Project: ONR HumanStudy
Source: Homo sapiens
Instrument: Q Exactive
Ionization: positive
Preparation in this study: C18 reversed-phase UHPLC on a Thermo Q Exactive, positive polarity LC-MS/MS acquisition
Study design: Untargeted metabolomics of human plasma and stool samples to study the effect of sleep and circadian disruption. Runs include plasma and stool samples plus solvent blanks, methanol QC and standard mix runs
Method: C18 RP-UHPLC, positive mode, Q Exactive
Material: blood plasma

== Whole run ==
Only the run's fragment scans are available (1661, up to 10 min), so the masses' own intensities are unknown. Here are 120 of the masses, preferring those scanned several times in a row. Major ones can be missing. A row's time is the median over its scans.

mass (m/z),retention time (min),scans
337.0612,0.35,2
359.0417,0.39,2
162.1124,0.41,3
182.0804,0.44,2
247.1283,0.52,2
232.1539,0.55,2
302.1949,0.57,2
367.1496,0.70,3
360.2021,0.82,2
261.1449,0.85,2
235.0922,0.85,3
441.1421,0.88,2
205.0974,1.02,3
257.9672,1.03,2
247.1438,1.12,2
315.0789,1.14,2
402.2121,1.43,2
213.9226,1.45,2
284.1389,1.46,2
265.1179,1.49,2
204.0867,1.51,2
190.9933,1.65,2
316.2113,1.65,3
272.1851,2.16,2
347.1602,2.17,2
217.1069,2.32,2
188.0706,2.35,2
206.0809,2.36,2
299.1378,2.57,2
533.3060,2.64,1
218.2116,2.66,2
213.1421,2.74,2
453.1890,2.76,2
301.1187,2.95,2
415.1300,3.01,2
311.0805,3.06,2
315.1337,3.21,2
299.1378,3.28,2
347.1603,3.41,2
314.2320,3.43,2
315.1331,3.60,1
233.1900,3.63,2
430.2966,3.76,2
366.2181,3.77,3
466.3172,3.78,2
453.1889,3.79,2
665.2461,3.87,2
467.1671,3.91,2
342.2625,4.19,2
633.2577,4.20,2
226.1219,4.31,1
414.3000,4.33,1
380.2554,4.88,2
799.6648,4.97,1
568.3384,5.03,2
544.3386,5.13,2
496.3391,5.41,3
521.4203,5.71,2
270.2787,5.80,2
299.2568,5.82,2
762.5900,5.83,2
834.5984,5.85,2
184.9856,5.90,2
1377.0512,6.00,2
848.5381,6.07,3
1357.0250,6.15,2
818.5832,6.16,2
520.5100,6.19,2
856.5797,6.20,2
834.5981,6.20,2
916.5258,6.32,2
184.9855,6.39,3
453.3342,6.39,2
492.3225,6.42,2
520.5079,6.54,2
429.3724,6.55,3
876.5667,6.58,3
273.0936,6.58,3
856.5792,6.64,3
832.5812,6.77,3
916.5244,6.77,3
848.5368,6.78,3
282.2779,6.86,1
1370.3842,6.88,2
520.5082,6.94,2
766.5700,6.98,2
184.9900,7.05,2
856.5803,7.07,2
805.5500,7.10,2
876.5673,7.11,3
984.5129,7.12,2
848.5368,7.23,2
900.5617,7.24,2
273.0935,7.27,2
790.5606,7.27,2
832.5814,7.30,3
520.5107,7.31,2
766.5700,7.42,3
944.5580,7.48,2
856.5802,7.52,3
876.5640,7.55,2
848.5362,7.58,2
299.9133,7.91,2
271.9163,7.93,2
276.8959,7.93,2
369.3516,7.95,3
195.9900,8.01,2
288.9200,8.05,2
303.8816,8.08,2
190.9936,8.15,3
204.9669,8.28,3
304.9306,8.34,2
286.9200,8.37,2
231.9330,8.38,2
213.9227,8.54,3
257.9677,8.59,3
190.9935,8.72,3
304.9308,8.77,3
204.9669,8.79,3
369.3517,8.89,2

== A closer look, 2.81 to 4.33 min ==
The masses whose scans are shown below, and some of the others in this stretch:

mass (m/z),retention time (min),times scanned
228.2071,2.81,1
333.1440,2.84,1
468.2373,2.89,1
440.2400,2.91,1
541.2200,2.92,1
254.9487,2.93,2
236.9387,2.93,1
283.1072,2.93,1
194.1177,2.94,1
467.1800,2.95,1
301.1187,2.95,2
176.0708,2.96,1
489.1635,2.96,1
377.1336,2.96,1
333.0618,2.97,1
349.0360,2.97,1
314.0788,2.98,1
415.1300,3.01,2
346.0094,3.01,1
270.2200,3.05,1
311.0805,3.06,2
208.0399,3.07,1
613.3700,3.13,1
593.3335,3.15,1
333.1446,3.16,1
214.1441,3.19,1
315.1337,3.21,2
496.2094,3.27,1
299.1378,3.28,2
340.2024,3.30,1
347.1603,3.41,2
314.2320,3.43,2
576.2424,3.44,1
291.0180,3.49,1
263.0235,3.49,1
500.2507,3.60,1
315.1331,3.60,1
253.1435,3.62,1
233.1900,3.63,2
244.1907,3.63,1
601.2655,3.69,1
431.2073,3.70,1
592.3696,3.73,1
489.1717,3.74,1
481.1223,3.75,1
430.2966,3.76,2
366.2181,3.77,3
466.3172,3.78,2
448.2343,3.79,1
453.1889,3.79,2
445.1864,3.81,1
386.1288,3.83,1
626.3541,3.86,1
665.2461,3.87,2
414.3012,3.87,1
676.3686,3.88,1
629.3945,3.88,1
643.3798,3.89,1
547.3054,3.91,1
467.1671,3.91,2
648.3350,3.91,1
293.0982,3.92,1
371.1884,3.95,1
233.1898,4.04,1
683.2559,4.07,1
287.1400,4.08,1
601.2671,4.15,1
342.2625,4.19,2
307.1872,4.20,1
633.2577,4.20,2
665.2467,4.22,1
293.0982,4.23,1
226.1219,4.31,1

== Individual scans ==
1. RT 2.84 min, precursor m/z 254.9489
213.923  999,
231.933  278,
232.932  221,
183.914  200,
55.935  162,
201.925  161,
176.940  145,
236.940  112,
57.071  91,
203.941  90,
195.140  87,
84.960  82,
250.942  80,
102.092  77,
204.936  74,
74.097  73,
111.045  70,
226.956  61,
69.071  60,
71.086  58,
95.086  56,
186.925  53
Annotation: Likely inorganic or metal-containing ion. Confidence 0.80.

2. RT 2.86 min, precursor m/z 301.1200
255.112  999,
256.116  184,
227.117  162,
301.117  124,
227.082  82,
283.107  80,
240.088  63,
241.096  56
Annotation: Ion C16H17N2O4+, likely [M+H]+ of C16H16N2O4; structure open. Confidence 0.89.
Annotated peaks: 227.082 C13H11N2O2+ (C3H6O2 lost); 227.117 C14H15N2O+ (C2H2O3 lost); 241.096 C14H13N2O2+ (C2H4O2 lost); 255.112 C15H15N2O2+ (CH2O2 lost); 283.107 C16H15N2O3+ (H2O lost); 301.117 C16H17N2O4+ (precursor)

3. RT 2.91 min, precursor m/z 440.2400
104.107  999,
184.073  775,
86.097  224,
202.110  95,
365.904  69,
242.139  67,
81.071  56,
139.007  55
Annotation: A weak lead: PC 11:0, C19H38NO8P, [M+H]+. Confidence 0.92.
Annotated peaks: 81.071 C6H9+; 86.097 C5H12N+; 104.107 C5H14NO+; 184.073 C5H15NO4P+; 242.139 C12H20NO4+

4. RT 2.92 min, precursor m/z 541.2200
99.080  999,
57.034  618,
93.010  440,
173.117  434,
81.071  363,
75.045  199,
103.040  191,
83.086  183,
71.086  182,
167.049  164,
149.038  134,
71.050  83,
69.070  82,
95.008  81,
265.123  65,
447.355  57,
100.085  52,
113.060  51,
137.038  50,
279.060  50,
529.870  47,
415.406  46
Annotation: By mass alone: 113.060 C6H9O2+, 83.086 C6H11+, 81.071 C6H9+, 75.045 C3H7O2+, 71.086 C5H11+, 71.050 C4H7O+, 69.070 C5H9+, 57.034 C3H5O+.

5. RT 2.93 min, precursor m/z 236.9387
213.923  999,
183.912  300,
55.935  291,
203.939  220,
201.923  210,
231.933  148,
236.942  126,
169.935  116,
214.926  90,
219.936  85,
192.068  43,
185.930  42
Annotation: Likely inorganic or metal-containing ion. Confidence 0.80.

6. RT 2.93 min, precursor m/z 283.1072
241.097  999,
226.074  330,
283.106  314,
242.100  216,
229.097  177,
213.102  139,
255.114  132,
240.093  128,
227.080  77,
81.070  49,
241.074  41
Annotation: Comes out with scan 2, and the two masses fit one molecule, C16H16N2O4, as [M+H]+ there and [M+H-H2O]+ here. So this ion is probably C16H15N2O3+.
Annotated peaks: 81.070 C6H9+; 213.102 C13H13N2O+ (C3H2O2 lost); 226.074 C13H10N2O2+•; 229.097 C13H13N2O2+ (C3H2O lost); 241.097 C14H13N2O2+ (C2H2O lost); 255.114 C15H15N2O2+ (CO lost); 283.106 C16H15N2O3+ (precursor)

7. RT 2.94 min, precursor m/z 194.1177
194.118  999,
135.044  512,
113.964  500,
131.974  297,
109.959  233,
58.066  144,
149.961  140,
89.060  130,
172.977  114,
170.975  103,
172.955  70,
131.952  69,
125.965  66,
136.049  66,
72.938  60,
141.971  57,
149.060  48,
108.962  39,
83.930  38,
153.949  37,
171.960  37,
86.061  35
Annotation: Tentative composition C11H16NO2+.

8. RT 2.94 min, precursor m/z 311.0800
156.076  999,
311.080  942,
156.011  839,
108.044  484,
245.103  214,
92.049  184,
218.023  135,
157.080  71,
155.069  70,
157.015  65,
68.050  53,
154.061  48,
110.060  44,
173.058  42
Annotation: Sulfadimethoxine, C12H14N4O4S, [M+H]+, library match (level 2). SMILES COc1cc(NS(=O)(=O)c2ccc(N)cc2)nc(OC)n1 The isomer Sulfadoxine (COc1ncnc(NS(=O)(=O)c2ccc(N)cc2)c1OC) fits about as well. Class: Benzene and substituted derivatives.
Annotated peaks: 92.049 C6H6N+; 108.044 C6H6NO+; 110.060 C6H8NO+; 154.061 C6H8N3O2+; 156.011 C6H6NO2S+; 156.076 C6H10N3O2+; 218.023 C6H8N3O4S+ (C6H7N lost); 245.103 C12H13N4O2+ (H2O2S lost); 311.080 C12H15N4O4S+ (precursor)

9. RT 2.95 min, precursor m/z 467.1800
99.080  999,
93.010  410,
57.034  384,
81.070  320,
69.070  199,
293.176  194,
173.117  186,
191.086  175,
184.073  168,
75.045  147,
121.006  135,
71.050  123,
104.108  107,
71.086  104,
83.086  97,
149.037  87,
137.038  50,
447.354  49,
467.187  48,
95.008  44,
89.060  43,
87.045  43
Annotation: By mass alone: 104.108 C5H14NO+, 83.086 C6H11+, 81.070 C6H9+, 75.045 C3H7O2+, 71.086 C5H11+, 71.050 C4H7O+, 69.070 C5H9+, 57.034 C3H5O+.

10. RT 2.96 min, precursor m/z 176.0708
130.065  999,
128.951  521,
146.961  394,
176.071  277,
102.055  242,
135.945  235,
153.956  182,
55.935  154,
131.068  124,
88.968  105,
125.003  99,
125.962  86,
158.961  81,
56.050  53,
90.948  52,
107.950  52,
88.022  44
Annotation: [M+H]+ of C10H9NO2, probably Indole-3-acetic acid, O=C(O)Cc1c[nH]c2ccccc12. Much of the strong signal is not assigned to this ion.

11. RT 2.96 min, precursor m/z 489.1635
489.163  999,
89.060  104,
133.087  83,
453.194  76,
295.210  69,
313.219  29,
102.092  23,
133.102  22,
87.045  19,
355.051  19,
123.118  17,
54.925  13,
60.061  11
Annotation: Tentative composition C20H35KO9P+. This ion alone may not settle the call.

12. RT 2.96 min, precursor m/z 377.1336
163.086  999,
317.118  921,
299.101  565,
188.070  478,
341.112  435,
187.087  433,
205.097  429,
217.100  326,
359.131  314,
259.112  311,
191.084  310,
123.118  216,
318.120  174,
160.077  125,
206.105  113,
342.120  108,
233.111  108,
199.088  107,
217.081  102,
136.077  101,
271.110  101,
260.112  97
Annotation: Reads as calcium adduct ion (CaC18H27NO3S+). Confidence 0.67.

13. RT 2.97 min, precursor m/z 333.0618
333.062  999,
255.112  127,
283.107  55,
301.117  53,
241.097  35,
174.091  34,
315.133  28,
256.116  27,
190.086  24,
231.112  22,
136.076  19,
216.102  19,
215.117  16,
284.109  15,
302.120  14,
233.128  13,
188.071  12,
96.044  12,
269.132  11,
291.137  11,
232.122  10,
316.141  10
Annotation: The ion is C12H14N4NaO4S+. This ion alone may not settle the call.

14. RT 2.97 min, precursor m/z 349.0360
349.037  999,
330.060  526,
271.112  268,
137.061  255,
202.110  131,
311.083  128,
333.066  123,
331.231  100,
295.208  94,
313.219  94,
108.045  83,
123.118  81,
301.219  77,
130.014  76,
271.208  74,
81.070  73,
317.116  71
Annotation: Elutes with scan 8, and the two masses fit one molecule, C12H14N4O4S, as [M+H]+ there and [M+K]+ here. The ion is then C12H14KN4O4S+.

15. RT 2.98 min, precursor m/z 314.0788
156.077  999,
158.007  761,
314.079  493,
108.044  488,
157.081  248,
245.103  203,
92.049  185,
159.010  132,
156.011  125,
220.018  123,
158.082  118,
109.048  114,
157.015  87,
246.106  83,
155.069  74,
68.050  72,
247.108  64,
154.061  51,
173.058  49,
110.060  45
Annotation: By mass alone: 92.049 C6H6N+, 68.050 C4H6N+.

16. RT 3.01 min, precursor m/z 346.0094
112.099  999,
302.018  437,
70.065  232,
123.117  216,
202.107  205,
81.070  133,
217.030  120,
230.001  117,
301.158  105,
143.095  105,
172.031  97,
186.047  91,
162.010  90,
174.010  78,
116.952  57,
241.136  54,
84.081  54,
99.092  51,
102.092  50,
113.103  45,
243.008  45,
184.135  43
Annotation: Mass differences fit CO2 to 302.018. By mass alone: 123.117 C9H15+, 99.092 C5H11N2+, 84.081 C5H10N+, 81.070 C6H9+, 70.065 C4H8N+. Often a marker: 70.065 (proline immonium); isomers are possible.

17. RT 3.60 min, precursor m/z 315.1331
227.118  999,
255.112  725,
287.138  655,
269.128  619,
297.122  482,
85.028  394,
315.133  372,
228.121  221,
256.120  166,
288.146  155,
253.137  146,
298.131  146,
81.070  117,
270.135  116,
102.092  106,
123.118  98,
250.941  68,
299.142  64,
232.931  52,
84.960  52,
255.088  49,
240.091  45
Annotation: The ion is C17H19N2O4+. Confidence 0.95.
Annotated peaks: 81.070 C6H9+; 85.028 C4H5O2+; 102.092 C5H12NO+; 123.118 C9H15+; 227.118 C14H15N2O+ (C3H4O3 lost); 255.112 C15H15N2O2+ (C2H4O2 lost); 256.120 C15H16N2O2+•; 269.128 C16H17N2O2+ (CH2O2 lost); 270.135 C16H18N2O2+•; 287.138 C16H19N2O3+ (CO lost); 297.122 C17H17N2O3+ (H2O lost); 298.131 C17H18N2O3+•; 315.133 C17H19N2O4+ (precursor)

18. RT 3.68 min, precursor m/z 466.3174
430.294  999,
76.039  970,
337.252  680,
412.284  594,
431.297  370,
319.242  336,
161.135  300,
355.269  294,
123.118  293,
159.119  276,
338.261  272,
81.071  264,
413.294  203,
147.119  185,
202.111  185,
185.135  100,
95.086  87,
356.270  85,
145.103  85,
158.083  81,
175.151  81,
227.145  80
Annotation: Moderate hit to glycohyocholic acid, CC(CCC(=O)NCC(=O)O)C1CCC2C3C(O)C(O)C4CC(O)CCC4(C)C3CCC12C; C26H43NO6 as [M+H]+. The formula is firmer than the structure. Belongs to Lipids and lipid-like molecules > Steroids and steroid derivatives.
Annotated peaks: 227.145 C16H19O+; 319.242 C24H31+; 337.252 C24H33O+; 338.261 C24H34O+•; 412.284 C26H38NO3+ (3 H2O lost); 430.294 C26H40NO4+ (2 H2O lost)

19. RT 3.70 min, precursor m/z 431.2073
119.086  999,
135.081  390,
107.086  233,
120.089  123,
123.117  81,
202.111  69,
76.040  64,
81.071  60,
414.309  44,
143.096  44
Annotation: The ion is C24H31O7+. This scan alone may not settle the call. Confidence 0.94.
Annotated peaks: 81.071 C6H9+; 107.086 C8H11+; 119.086 C9H11+; 123.117 C9H15+; 135.081 C9H11O+

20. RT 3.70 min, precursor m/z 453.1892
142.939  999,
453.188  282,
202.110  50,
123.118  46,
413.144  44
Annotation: The ion is C24H30NaO7+. This ion alone may not settle the call. Much of the strong signal is not assigned to this ion.

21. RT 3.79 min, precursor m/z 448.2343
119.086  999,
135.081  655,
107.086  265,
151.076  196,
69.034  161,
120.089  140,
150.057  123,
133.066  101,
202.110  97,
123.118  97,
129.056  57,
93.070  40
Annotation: Ion C24H34NO7+, likely [M+NH4]+ of C24H30O7; structure open. Confidence 0.75.
Annotated peaks: 69.034 C4H5O+; 93.070 C7H9+; 107.086 C8H11+; 119.086 C9H11+; 129.056 C6H9O3+; 135.081 C9H11O+; 151.076 C9H11O2+

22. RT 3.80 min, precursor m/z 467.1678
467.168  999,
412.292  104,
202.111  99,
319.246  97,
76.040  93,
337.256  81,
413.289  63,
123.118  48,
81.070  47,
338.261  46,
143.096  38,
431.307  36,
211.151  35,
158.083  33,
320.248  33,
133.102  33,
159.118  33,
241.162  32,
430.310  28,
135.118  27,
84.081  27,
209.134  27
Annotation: By mass alone: 84.081 C5H10N+, 81.070 C6H9+, 76.040 C2H6NO2+. Often a marker: 84.081 (lysine or pipecolate immonium); isomers are possible.

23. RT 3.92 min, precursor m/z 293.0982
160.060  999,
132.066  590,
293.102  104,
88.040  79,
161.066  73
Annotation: Putatively EDTA (C10H16N2O8, [M+H]+): O=C(O)CN(CCN(CC(=O)O)CC(=O)O)CC(=O)O. Class: Organic acids and derivatives > Carboxylic acids and derivatives.
Annotated peaks: 88.040 C3H6NO2+; 132.066 C5H10NO3+; 160.060 C6H10NO4+ (*CCN(CC(=O)O)CC(=O)O)

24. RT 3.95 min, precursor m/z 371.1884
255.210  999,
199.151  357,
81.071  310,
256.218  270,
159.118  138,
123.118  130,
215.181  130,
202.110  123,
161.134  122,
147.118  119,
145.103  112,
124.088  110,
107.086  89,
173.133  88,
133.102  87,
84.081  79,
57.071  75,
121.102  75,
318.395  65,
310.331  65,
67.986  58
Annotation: By mass alone: 173.133 C13H17+, 133.102 C10H13+, 123.118 C9H15+, 107.086 C8H11+, 84.081 C5H10N+, 81.071 C6H9+, 57.071 C4H9+.

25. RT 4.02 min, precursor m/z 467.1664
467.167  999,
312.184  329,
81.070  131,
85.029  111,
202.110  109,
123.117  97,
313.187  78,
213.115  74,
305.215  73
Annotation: The ion is C24H28NaO8+. This ion alone may not settle the call. Confidence 0.93.
Annotated peaks: 81.070 C6H9+; 85.029 C4H5O2+; 123.117 C9H15+; 467.167 C24H28NaO8+ (precursor)

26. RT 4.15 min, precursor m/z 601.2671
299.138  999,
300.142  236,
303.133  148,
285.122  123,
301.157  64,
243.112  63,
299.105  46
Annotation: The ion is C33H37N4O7+. Confidence 0.95. Likely class: Tetrapyrroles and derivatives.
Annotated peaks: 243.112 C14H15N2O2+; 285.122 C16H17N2O3+; 299.105 C21H15O2+; 299.138 C17H19N2O3+; 303.133 C16H19N2O4+

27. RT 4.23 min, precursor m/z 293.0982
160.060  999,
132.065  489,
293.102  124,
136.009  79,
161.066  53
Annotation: Level 2: EDTA | C10H16N2O8 | [M+H]+ | C(C(=O)O)N(CCN(CC(=O)O)CC(=O)O)CC(=O)O. (Organic acids and derivatives > Carboxylic acids and derivatives).
Annotated peaks: 132.065 C5H10NO3+; 160.060 C6H10NO4+ (*CCN(CC(=O)O)CC(=O)O)

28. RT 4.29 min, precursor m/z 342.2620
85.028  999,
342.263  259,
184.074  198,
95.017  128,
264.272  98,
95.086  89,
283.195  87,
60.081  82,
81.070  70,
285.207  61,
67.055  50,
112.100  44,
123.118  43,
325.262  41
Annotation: The ion is C19H36NO4+. Confidence 1.00. Likely class: Fatty Acyls.
Annotated peaks: 60.081 C3H10N+; 67.055 C5H7+; 81.070 C6H9+; 85.028 C4H5O2+; 95.086 C7H11+; 123.118 C9H15+; 285.207 C16H29O4+ (C3H7N lost); 342.263 C19H36NO4+ (precursor)

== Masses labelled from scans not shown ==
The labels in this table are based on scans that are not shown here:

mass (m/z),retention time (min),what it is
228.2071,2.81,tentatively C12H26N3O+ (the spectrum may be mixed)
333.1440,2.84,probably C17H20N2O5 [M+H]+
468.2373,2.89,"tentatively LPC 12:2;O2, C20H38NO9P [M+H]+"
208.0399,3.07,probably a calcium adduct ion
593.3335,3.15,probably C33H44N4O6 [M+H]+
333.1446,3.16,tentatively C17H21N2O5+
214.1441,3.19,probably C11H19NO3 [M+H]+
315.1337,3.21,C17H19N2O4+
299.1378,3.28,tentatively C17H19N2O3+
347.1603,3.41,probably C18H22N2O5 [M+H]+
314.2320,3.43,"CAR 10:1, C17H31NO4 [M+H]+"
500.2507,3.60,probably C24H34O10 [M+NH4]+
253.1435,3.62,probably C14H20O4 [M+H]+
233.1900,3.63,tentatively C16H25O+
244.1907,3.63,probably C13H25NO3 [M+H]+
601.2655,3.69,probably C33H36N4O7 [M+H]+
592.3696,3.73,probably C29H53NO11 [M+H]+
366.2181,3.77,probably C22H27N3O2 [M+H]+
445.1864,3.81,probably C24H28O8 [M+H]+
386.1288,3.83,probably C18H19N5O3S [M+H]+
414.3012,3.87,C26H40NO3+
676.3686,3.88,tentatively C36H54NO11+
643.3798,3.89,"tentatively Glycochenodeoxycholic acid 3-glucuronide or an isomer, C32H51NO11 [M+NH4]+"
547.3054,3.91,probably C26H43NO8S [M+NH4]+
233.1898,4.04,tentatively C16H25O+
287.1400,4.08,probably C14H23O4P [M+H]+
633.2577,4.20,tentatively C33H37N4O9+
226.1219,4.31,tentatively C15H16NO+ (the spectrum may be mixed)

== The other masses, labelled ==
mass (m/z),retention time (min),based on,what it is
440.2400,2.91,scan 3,"tentatively PC 11:0, C19H38NO8P [M+H]+"
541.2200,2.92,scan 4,unknown
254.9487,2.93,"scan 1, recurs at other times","probably an inorganic or metal-containing ion (perhaps background, or a peak's tail)"
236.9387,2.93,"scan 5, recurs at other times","probably an inorganic or metal-containing ion (perhaps background, or a peak's tail)"
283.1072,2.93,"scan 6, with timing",probably [M+H-H2O]+ of the molecule that gives 301.1187 (C16H16N2O4)
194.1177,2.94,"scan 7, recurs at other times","tentatively C11H16NO2+ (perhaps background, or a peak's tail)"
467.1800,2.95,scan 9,unknown
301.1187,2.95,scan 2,probably C16H16N2O4 [M+H]+
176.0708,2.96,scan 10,"likely Indole-3-acetic acid, C10H9NO2 [M+H]+ (the spectrum may be mixed)"
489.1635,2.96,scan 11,tentatively C20H35KO9P+
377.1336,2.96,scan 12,probably a calcium adduct ion
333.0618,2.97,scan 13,probably C12H14N4NaO4S+
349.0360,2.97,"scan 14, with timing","probably [M+K]+ of the molecule that gives 311.0805 (putatively Sulfadimethoxine or an isomer), often an added standard"
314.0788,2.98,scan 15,unknown
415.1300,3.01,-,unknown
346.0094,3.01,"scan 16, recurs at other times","unknown (perhaps background, or a peak's tail)"
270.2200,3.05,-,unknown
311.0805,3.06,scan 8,"putatively Sulfadimethoxine or an isomer, C12H14N4O4S [M+H]+, often an added standard"
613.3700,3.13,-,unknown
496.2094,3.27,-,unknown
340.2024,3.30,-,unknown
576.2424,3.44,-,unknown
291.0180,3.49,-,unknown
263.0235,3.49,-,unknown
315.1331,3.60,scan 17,C17H19N2O4+
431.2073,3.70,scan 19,probably C24H31O7+
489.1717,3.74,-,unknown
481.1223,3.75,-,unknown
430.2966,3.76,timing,probably [M+H-2H2O]+ of the molecule that gives 466.3172 (tentatively glycohyocholic acid or an isomer)
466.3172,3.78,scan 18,"tentatively glycohyocholic acid or an isomer, C26H43NO6 [M+H]+"
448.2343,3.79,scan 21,probably C24H30O7 [M+NH4]+
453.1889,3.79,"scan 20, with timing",probably [M+Na]+ of the molecule that gives 448.2343 (C24H30O7)
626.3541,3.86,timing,probably [M+H]+ of the molecule that gives 643.3798 (tentatively Glycochenodeoxycholic acid 3-glucuronide or an isomer)
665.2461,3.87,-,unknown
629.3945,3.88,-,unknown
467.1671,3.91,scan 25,probably C24H28NaO8+
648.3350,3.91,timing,probably [M+Na]+ of the molecule that gives 643.3798 (tentatively Glycochenodeoxycholic acid 3-glucuronide or an isomer)
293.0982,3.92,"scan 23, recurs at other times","putatively EDTA, C10H16N2O8 [M+H]+, usually a lab contaminant (perhaps background, or a peak's tail)"
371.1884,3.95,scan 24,unknown
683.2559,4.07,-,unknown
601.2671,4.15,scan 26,C33H37N4O7+
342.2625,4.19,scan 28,C19H36NO4+
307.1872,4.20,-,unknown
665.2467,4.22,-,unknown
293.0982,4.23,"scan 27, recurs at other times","putatively EDTA, C10H16N2O8 [M+H]+, usually a lab contaminant (perhaps background, or a peak's tail)"

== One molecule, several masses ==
- At 2.95 min, 2 masses probably come from one molecule, C16H16N2O4: 301.1187 [M+H]+ and 283.1072 [M+H-H2O]+.
- At 3.06 min, 2 masses probably come from one molecule, putatively Sulfadimethoxine or an isomer (C12H14N4O4S), often an added standard: 311.0805 [M+H]+ and 349.0360 [M+K]+.
- At 3.78 min, 2 masses probably come from one molecule, tentatively glycohyocholic acid or an isomer (C26H43NO6): 466.3172 [M+H]+ and 430.2966 [M+H-2H2O]+.
- At 3.79 min, 2 masses probably come from one molecule, C24H30O7: 448.2343 [M+NH4]+ and 453.1889 [M+Na]+.
- At 3.89 min, 3 masses probably come from one molecule, tentatively Glycochenodeoxycholic acid 3-glucuronide or an isomer (C32H51NO11): 643.3798 [M+NH4]+, 626.3541 [M+H]+ and 648.3350 [M+Na]+.